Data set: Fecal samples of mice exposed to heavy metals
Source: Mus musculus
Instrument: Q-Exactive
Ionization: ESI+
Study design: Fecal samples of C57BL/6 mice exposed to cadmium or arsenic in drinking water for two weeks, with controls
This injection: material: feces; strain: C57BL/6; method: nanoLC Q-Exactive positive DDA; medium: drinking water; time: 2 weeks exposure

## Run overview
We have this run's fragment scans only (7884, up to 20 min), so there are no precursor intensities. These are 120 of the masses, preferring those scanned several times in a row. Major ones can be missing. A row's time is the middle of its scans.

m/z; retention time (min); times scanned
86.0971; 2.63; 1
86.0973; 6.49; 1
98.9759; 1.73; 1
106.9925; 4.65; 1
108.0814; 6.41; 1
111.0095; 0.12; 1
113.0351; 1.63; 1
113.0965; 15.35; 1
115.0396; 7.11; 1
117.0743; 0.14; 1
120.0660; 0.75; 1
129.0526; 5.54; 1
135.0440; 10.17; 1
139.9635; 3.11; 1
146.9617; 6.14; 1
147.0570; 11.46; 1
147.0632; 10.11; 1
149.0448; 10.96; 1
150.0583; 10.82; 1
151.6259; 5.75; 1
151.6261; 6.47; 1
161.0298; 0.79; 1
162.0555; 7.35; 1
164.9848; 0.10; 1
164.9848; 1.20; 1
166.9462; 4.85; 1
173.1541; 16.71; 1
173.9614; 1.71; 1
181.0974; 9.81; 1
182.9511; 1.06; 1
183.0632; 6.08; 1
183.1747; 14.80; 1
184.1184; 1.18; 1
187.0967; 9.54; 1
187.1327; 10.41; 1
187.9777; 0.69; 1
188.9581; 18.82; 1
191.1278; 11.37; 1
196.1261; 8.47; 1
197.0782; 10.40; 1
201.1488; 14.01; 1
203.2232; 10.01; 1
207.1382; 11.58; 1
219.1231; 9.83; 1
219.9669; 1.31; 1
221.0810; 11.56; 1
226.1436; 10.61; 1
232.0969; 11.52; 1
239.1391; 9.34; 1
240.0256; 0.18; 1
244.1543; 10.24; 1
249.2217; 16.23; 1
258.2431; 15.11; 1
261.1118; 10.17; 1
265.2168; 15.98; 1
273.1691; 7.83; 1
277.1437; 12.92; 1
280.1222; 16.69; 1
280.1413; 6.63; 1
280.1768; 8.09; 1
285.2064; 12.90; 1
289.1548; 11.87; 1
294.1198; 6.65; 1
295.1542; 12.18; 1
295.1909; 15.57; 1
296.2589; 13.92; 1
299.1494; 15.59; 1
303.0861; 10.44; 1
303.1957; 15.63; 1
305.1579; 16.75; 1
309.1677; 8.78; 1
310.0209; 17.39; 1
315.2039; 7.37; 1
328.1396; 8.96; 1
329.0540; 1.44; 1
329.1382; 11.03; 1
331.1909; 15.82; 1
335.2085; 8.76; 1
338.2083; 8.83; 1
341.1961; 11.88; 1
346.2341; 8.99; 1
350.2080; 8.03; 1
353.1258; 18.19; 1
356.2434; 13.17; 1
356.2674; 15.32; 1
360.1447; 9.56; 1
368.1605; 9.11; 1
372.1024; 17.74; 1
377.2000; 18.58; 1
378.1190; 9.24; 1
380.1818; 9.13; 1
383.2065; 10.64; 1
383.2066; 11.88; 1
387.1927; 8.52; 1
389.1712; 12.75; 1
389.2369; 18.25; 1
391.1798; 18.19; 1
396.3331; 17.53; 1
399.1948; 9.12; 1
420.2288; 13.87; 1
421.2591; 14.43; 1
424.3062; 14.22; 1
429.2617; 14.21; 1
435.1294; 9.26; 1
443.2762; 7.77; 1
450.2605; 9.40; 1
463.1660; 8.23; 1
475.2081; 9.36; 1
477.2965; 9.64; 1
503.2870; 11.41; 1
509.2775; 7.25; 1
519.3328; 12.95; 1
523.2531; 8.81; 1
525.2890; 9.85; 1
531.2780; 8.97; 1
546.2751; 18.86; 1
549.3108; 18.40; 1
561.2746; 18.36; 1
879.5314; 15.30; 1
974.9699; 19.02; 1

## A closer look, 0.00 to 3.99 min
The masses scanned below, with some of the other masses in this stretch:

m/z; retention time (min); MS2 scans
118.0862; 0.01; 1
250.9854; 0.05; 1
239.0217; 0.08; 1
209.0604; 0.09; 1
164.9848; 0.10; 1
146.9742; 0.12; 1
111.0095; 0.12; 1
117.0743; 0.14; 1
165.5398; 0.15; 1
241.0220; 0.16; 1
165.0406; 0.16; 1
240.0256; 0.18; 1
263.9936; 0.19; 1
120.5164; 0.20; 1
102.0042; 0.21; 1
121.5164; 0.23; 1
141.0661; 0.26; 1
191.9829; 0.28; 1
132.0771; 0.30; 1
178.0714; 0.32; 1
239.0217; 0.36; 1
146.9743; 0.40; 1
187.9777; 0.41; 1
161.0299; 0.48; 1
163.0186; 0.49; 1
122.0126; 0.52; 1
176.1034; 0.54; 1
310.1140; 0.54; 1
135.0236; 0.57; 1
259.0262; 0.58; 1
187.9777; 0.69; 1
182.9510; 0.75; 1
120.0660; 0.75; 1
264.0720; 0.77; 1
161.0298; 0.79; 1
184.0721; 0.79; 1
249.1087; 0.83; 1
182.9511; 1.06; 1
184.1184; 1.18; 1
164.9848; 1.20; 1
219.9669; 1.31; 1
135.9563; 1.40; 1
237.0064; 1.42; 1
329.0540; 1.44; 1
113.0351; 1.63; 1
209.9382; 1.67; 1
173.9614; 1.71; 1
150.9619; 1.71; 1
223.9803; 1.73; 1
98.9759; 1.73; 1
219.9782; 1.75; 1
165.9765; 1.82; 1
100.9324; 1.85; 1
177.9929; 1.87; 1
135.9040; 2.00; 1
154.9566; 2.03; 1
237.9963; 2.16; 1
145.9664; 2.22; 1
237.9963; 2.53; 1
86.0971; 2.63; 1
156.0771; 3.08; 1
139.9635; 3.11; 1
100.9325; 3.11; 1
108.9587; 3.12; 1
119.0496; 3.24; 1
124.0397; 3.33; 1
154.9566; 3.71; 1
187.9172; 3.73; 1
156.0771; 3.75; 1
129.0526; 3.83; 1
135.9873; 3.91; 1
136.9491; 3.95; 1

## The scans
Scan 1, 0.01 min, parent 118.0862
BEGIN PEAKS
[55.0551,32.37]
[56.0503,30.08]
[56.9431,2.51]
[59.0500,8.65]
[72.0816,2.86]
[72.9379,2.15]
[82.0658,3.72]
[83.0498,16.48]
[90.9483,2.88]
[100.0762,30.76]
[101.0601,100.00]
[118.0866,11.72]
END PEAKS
Formula C5H11NO2, ion [M+H]+. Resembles 5-aminopentanoate (O=C(O)CCCCN) but not peak for peak; possibly an isomer. Alternative with the same formula: 3-Amino-2,2-dimethylpropanoic acid (CC(C)(CN)C(=O)O).
Peak assignments: m/z 118.0866 C5H12NO2+ precursor; m/z 101.0601 C5H9O2+; m/z 100.0762 C5H10NO+; m/z 83.0498 C5H7O+; m/z 82.0658 C5H8N+; m/z 72.0816 C4H10N+; m/z 59.0500 C3H7O+; m/z 56.0503 C3H6N+; m/z 55.0551 C4H7+

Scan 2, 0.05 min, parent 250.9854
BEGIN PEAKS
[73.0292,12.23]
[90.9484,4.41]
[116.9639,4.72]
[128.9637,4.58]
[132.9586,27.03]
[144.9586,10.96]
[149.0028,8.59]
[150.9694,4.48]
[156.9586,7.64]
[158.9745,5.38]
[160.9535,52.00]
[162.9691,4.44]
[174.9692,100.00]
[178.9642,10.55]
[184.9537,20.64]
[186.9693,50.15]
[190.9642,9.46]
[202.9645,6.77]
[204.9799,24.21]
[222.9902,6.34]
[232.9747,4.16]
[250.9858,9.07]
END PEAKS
Likely iron adduct ion: FeC6H11O7+. Confidence 0.84.

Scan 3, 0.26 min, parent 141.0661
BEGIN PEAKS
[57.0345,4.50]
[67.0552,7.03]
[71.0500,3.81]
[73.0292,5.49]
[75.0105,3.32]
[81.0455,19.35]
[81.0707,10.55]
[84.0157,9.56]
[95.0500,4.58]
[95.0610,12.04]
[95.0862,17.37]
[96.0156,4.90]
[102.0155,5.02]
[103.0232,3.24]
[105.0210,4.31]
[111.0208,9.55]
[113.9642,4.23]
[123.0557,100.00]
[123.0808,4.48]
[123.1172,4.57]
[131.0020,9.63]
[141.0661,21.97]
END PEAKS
Likely formula C6H8N2O2 ([M+H]+, ion C6H9N2O2+). Confidence 0.99.
Peak assignments: m/z 141.0661 C6H9N2O2+ precursor; m/z 123.0557 C6H7N2O+; m/z 95.0610 C5H7N2+; m/z 81.0455 C4H5N2+; m/z 73.0292 C3H5O2+; m/z 67.0552 C5H7+; m/z 57.0345 C3H5O+
Chance of each structure for C6H8N2O2 [M+H]+: 0.24 imidazole propionate, O=C(O)CCc1c[nH]cn1; 0.05 2-(1,2-dihydropyrazin-2-yl)acetic acid, O=C(O)CC1C=NC=CN1; 0.71 other

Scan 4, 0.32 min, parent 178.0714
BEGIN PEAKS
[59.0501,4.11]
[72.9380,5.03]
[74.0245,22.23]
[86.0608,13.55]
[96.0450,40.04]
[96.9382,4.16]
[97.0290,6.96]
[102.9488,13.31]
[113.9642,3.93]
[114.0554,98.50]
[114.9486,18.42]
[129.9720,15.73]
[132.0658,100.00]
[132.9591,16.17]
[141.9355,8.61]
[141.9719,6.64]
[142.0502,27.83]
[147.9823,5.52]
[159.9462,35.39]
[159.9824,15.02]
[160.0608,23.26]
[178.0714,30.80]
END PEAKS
Likely formula C6H11NO5 ([M+H]+, ion C6H12NO5+). Confidence 0.97.
Peak assignments: m/z 178.0714 C6H12NO5+ precursor; m/z 160.0608 C6H10NO4+; m/z 142.0502 C6H8NO3+; m/z 132.0658 C5H10NO3+; m/z 114.0554 C5H8NO2+; m/z 97.0290 C5H5O2+; m/z 96.0450 C5H6NO+; m/z 86.0608 C4H8NO+; m/z 74.0245 C2H4NO2+; m/z 59.0501 C3H7O+

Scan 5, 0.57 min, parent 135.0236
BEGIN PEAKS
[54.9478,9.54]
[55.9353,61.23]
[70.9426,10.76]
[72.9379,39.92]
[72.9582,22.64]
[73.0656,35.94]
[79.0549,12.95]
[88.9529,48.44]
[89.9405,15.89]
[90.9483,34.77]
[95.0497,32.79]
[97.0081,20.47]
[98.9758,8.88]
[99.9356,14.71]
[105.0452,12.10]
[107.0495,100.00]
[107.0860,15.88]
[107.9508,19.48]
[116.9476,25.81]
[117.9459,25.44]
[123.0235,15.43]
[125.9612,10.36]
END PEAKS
No formula scored well. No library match.

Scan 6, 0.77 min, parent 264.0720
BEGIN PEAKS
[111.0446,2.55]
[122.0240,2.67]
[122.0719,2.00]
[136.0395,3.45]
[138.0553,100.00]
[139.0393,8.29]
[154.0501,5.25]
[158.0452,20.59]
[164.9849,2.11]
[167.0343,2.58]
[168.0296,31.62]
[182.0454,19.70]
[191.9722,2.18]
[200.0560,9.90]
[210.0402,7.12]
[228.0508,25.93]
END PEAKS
Ion formula C9H14NO8+; adduct and structure open. Confidence 0.99.
Peak assignments: m/z 228.0508 C9H10NO6+; m/z 210.0402 C9H8NO5+; m/z 200.0560 C8H10NO5+; m/z 182.0454 C8H8NO4+; m/z 168.0296 C7H6NO4+; m/z 158.0452 C6H8NO4+; m/z 154.0501 C7H8NO3+; m/z 139.0393 C7H7O3+; m/z 138.0553 C7H8NO2+

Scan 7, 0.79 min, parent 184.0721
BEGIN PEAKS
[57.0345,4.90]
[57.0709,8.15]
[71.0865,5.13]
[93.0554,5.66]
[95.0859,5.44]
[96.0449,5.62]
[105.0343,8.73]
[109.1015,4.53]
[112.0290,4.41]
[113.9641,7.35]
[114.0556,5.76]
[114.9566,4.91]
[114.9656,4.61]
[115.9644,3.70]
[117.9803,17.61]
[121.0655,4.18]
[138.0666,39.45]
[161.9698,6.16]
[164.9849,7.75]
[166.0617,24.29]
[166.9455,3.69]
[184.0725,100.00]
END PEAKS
Likely formula C7H9N3O3 ([M+H]+, ion C7H10N3O3+). Confidence 0.98.
Peak assignments: m/z 184.0725 C7H10N3O3+ precursor; m/z 166.0617 C7H8N3O2+; m/z 138.0666 C6H8N3O+; m/z 114.0556 C5H8NO2+; m/z 96.0449 C5H6NO+; m/z 57.0709 C4H9+; m/z 57.0345 C3H5O+
Chance of each structure for C7H9N3O3 [M+H]+: 0.43 Cc1nc(N)[nH]c(=O)c1CC(=O)O; 0.57 other

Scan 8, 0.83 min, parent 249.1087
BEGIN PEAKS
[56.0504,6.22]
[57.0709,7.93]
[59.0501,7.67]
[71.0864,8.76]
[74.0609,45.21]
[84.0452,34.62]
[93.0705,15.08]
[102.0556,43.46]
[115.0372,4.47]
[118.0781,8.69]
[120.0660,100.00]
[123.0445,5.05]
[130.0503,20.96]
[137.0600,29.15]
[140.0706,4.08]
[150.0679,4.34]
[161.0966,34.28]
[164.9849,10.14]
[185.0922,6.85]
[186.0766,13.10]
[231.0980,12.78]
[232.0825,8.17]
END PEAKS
Likely formula C9H16N2O6 ([M+H]+, ion C9H17N2O6+). Confidence 1.00.
Peak assignments: m/z 232.0825 C9H14NO6+; m/z 231.0980 C9H15N2O5+; m/z 186.0766 C8H12NO4+; m/z 185.0922 C8H13N2O3+; m/z 140.0706 C7H10NO2+; m/z 137.0600 C8H9O2+; m/z 130.0503 C5H8NO3+; m/z 123.0445 C7H7O2+; m/z 120.0660 C4H10NO3+; m/z 102.0556 C4H8NO2+; m/z 93.0705 C7H9+; m/z 84.0452 C4H6NO+; m/z 74.0609 C3H8NO+; m/z 71.0864 C5H11+; m/z 59.0501 C3H7O+; m/z 57.0709 C4H9+; m/z 56.0504 C3H6N+
Chance of each structure for C9H16N2O6 [M+H]+: 0.43 gamma-glutamylthreonine, CC(O)C(NC(=O)CCC(N)C(=O)O)C(=O)O; 0.57 other

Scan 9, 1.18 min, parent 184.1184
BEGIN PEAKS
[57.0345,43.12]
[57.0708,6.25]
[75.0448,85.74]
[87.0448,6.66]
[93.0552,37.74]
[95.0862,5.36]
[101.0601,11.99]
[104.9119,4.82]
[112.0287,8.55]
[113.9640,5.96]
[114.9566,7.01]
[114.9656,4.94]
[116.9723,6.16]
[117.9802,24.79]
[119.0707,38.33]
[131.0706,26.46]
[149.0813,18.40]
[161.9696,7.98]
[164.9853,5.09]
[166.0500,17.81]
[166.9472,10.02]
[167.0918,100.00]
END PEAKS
Likely formula C6H14O5 ([M+NH4]+, ion C6H18NO5+). Confidence 0.96.
Peak assignments: m/z 167.0918 C6H15O5+; m/z 149.0813 C6H13O4+; m/z 131.0706 C6H11O3+; m/z 119.0707 C5H11O3+; m/z 101.0601 C5H9O2+; m/z 93.0552 C3H9O3+; m/z 87.0448 C4H7O2+; m/z 75.0448 C3H7O2+; m/z 57.0708 C4H9+; m/z 57.0345 C3H5O+
Chance of each structure for C6H14O5 [M+NH4]+: 0.48 Diglycerol, OCC(O)COCC(O)CO; 0.52 other

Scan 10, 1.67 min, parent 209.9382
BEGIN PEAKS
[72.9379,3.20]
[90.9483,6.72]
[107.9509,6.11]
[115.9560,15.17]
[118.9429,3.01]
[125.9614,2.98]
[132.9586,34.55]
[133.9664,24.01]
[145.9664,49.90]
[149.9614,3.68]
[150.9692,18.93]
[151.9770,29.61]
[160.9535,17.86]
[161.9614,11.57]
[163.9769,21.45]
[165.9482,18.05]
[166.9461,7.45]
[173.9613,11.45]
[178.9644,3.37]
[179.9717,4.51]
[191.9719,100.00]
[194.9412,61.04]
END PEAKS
Reads as inorganic or metal-containing ion. Confidence 0.80.

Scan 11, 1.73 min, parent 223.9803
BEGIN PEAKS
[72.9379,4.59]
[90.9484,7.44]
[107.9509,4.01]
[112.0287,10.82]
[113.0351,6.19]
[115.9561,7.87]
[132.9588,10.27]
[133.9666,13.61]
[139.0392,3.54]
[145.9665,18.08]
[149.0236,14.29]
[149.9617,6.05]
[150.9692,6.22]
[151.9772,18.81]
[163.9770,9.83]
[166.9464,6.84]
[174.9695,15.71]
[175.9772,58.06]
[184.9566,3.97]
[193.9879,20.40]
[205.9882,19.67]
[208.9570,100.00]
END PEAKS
Reads as inorganic or metal-containing ion. Confidence 0.80.

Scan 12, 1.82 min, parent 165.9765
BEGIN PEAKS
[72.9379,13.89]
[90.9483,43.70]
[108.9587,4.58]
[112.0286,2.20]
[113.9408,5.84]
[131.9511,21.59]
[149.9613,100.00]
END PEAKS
Reads as inorganic or metal-containing ion. Confidence 0.80.

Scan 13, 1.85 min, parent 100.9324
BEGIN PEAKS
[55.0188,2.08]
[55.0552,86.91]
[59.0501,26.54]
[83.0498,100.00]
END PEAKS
No formula scored well. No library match.

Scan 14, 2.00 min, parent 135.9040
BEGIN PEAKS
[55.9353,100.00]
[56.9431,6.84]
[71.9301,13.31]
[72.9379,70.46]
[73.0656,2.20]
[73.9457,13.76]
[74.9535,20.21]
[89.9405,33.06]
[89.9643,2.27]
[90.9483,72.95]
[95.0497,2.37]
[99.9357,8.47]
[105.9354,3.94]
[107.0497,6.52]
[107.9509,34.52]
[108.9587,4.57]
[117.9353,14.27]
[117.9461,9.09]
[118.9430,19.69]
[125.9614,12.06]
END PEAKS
Reads as inorganic or metal-containing ion. Confidence 0.80.

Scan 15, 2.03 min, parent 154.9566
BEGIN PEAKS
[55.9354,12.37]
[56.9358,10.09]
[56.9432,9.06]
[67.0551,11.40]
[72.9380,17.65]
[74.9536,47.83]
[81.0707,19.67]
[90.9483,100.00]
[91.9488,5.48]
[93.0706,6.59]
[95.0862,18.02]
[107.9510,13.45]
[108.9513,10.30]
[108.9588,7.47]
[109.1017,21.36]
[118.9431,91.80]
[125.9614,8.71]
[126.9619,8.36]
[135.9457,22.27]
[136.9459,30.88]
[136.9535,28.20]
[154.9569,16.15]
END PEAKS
Reads as inorganic or metal-containing ion. Confidence 0.80.

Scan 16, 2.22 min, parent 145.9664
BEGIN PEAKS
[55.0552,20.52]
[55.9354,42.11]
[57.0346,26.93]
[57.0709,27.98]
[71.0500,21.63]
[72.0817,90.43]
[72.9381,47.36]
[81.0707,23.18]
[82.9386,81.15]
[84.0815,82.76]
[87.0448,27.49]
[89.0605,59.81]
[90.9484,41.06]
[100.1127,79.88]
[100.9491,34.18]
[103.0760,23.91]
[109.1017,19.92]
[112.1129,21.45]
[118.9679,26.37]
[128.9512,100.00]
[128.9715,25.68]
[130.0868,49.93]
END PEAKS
No formula scored well. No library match.

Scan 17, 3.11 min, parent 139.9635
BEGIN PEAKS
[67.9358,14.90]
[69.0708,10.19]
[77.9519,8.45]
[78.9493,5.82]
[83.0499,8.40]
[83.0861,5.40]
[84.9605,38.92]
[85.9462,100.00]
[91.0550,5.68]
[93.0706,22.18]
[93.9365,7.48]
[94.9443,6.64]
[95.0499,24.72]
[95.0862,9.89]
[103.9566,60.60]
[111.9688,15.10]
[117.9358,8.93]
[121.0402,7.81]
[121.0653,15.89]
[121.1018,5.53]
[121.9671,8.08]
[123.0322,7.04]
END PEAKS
Mass differences fit CO to 111.9688. No formula scored well. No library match.

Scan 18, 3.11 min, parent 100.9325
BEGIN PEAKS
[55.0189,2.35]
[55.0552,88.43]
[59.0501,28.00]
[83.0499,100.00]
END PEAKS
No formula scored well. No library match.

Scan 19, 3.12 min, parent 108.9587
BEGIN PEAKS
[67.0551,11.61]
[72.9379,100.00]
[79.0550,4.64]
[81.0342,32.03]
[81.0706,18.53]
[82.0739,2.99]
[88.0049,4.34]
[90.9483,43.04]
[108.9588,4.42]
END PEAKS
Mass differences fit H2O to 90.9483, 2 H2O to 72.9379. No formula scored well. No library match.

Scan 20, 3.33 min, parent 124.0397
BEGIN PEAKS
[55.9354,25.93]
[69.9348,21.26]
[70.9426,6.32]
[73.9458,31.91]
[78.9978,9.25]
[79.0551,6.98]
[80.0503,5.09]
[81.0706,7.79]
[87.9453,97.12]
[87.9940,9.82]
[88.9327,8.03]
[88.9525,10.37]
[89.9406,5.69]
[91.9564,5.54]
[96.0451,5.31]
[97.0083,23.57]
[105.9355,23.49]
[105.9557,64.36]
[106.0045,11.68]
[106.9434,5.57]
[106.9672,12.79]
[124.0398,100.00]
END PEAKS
Ion formula probably C6H6NO2+. This spectrum alone may not be enough to confirm it. Some main peaks are unassigned, so the spectrum may be mixed.

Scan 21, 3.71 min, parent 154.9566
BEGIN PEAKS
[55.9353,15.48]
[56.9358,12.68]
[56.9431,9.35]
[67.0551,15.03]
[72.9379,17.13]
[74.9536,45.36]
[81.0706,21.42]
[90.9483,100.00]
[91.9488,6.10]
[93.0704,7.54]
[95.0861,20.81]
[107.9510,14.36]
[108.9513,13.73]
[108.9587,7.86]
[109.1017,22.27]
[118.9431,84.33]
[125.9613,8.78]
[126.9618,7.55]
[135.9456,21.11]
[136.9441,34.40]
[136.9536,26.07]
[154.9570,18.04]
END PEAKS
Reads as inorganic or metal-containing ion. Confidence 0.80.

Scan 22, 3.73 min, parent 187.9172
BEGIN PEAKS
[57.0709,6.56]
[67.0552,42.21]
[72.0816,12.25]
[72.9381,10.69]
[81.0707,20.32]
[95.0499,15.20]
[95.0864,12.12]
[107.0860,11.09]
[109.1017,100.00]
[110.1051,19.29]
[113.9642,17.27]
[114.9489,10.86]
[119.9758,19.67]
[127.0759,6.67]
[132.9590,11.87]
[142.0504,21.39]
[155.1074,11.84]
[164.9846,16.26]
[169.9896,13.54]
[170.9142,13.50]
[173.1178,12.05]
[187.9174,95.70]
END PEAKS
No formula scored well. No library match.

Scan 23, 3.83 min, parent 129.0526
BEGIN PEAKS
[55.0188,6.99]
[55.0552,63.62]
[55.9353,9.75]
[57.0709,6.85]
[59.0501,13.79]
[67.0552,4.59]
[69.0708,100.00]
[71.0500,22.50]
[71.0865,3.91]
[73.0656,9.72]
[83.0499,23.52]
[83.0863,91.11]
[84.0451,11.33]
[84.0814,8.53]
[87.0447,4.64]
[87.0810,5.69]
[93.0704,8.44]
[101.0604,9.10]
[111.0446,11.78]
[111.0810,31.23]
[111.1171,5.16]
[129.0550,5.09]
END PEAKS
Ion formula probably C4H10NaO3+. This spectrum alone may not be enough to confirm it. Some main peaks are unassigned, so the spectrum may be mixed.

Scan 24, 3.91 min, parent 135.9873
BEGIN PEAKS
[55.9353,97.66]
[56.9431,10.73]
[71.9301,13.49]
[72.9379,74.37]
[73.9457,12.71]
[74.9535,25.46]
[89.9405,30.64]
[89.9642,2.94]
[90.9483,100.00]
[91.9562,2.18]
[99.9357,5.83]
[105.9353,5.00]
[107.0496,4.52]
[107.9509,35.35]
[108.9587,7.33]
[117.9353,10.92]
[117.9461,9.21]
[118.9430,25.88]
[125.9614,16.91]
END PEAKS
Reads as inorganic or metal-containing ion. Confidence 0.80.

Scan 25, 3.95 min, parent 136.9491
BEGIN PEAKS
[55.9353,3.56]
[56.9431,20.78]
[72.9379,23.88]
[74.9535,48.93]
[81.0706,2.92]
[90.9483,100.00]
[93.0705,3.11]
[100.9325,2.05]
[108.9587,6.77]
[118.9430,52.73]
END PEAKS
Reads as inorganic or metal-containing ion. Confidence 0.80.

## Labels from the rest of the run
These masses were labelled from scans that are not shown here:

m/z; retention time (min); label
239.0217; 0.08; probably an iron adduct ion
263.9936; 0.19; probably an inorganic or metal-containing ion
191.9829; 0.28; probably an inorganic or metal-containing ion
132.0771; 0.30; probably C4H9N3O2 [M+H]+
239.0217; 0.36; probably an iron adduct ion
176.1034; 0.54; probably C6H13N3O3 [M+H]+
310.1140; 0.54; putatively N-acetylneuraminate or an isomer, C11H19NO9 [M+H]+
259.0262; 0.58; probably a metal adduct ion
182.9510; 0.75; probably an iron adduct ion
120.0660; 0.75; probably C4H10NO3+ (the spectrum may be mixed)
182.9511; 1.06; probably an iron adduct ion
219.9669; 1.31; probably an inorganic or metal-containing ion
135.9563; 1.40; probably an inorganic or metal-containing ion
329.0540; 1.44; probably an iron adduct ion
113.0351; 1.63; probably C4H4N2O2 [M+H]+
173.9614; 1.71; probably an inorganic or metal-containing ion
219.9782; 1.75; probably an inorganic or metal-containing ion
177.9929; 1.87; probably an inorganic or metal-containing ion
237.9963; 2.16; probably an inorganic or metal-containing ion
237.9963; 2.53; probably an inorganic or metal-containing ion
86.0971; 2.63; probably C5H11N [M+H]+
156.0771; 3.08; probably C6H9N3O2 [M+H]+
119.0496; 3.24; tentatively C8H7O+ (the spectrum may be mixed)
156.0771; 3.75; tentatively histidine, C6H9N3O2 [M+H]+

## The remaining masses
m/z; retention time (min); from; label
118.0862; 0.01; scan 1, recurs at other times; tentatively 5-aminopentanoate or an isomer, C5H11NO2 [M+H]+ (perhaps background, or a peak's tail)
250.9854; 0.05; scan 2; probably an iron adduct ion
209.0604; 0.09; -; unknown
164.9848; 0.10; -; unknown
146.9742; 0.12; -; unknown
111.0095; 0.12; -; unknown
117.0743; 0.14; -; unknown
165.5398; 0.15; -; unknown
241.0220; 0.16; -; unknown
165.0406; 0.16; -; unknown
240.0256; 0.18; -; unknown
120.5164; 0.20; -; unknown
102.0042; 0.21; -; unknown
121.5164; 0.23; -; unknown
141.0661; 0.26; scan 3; probably C6H8N2O2 [M+H]+
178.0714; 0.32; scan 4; probably C6H11NO5 [M+H]+
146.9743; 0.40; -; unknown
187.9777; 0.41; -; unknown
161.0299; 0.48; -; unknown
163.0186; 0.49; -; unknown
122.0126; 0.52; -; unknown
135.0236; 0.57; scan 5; unknown
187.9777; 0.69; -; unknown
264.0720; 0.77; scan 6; C9H14NO8+
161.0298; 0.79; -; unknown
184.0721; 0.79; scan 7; probably C7H9N3O3 [M+H]+
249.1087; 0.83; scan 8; probably C9H16N2O6 [M+H]+
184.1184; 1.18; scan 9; probably C6H14O5 [M+NH4]+
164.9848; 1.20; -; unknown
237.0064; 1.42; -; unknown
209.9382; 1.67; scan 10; probably an inorganic or metal-containing ion
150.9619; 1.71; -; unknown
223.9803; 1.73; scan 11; probably an inorganic or metal-containing ion
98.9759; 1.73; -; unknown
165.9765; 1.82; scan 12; probably an inorganic or metal-containing ion
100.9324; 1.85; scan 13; unknown
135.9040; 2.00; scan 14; probably an inorganic or metal-containing ion
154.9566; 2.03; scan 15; probably an inorganic or metal-containing ion
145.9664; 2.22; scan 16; unknown
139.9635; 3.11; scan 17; unknown
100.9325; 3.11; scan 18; unknown
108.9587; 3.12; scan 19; unknown
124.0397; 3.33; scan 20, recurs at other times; tentatively C6H6NO2+ (the spectrum may be mixed) (perhaps background, or a peak's tail)
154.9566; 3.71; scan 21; probably an inorganic or metal-containing ion
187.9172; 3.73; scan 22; unknown
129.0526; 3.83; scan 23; tentatively C4H10NaO3+ (the spectrum may be mixed)
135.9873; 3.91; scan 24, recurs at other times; probably an inorganic or metal-containing ion (perhaps background, or a peak's tail)
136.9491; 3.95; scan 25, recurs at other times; probably an inorganic or metal-containing ion (perhaps background, or a peak's tail)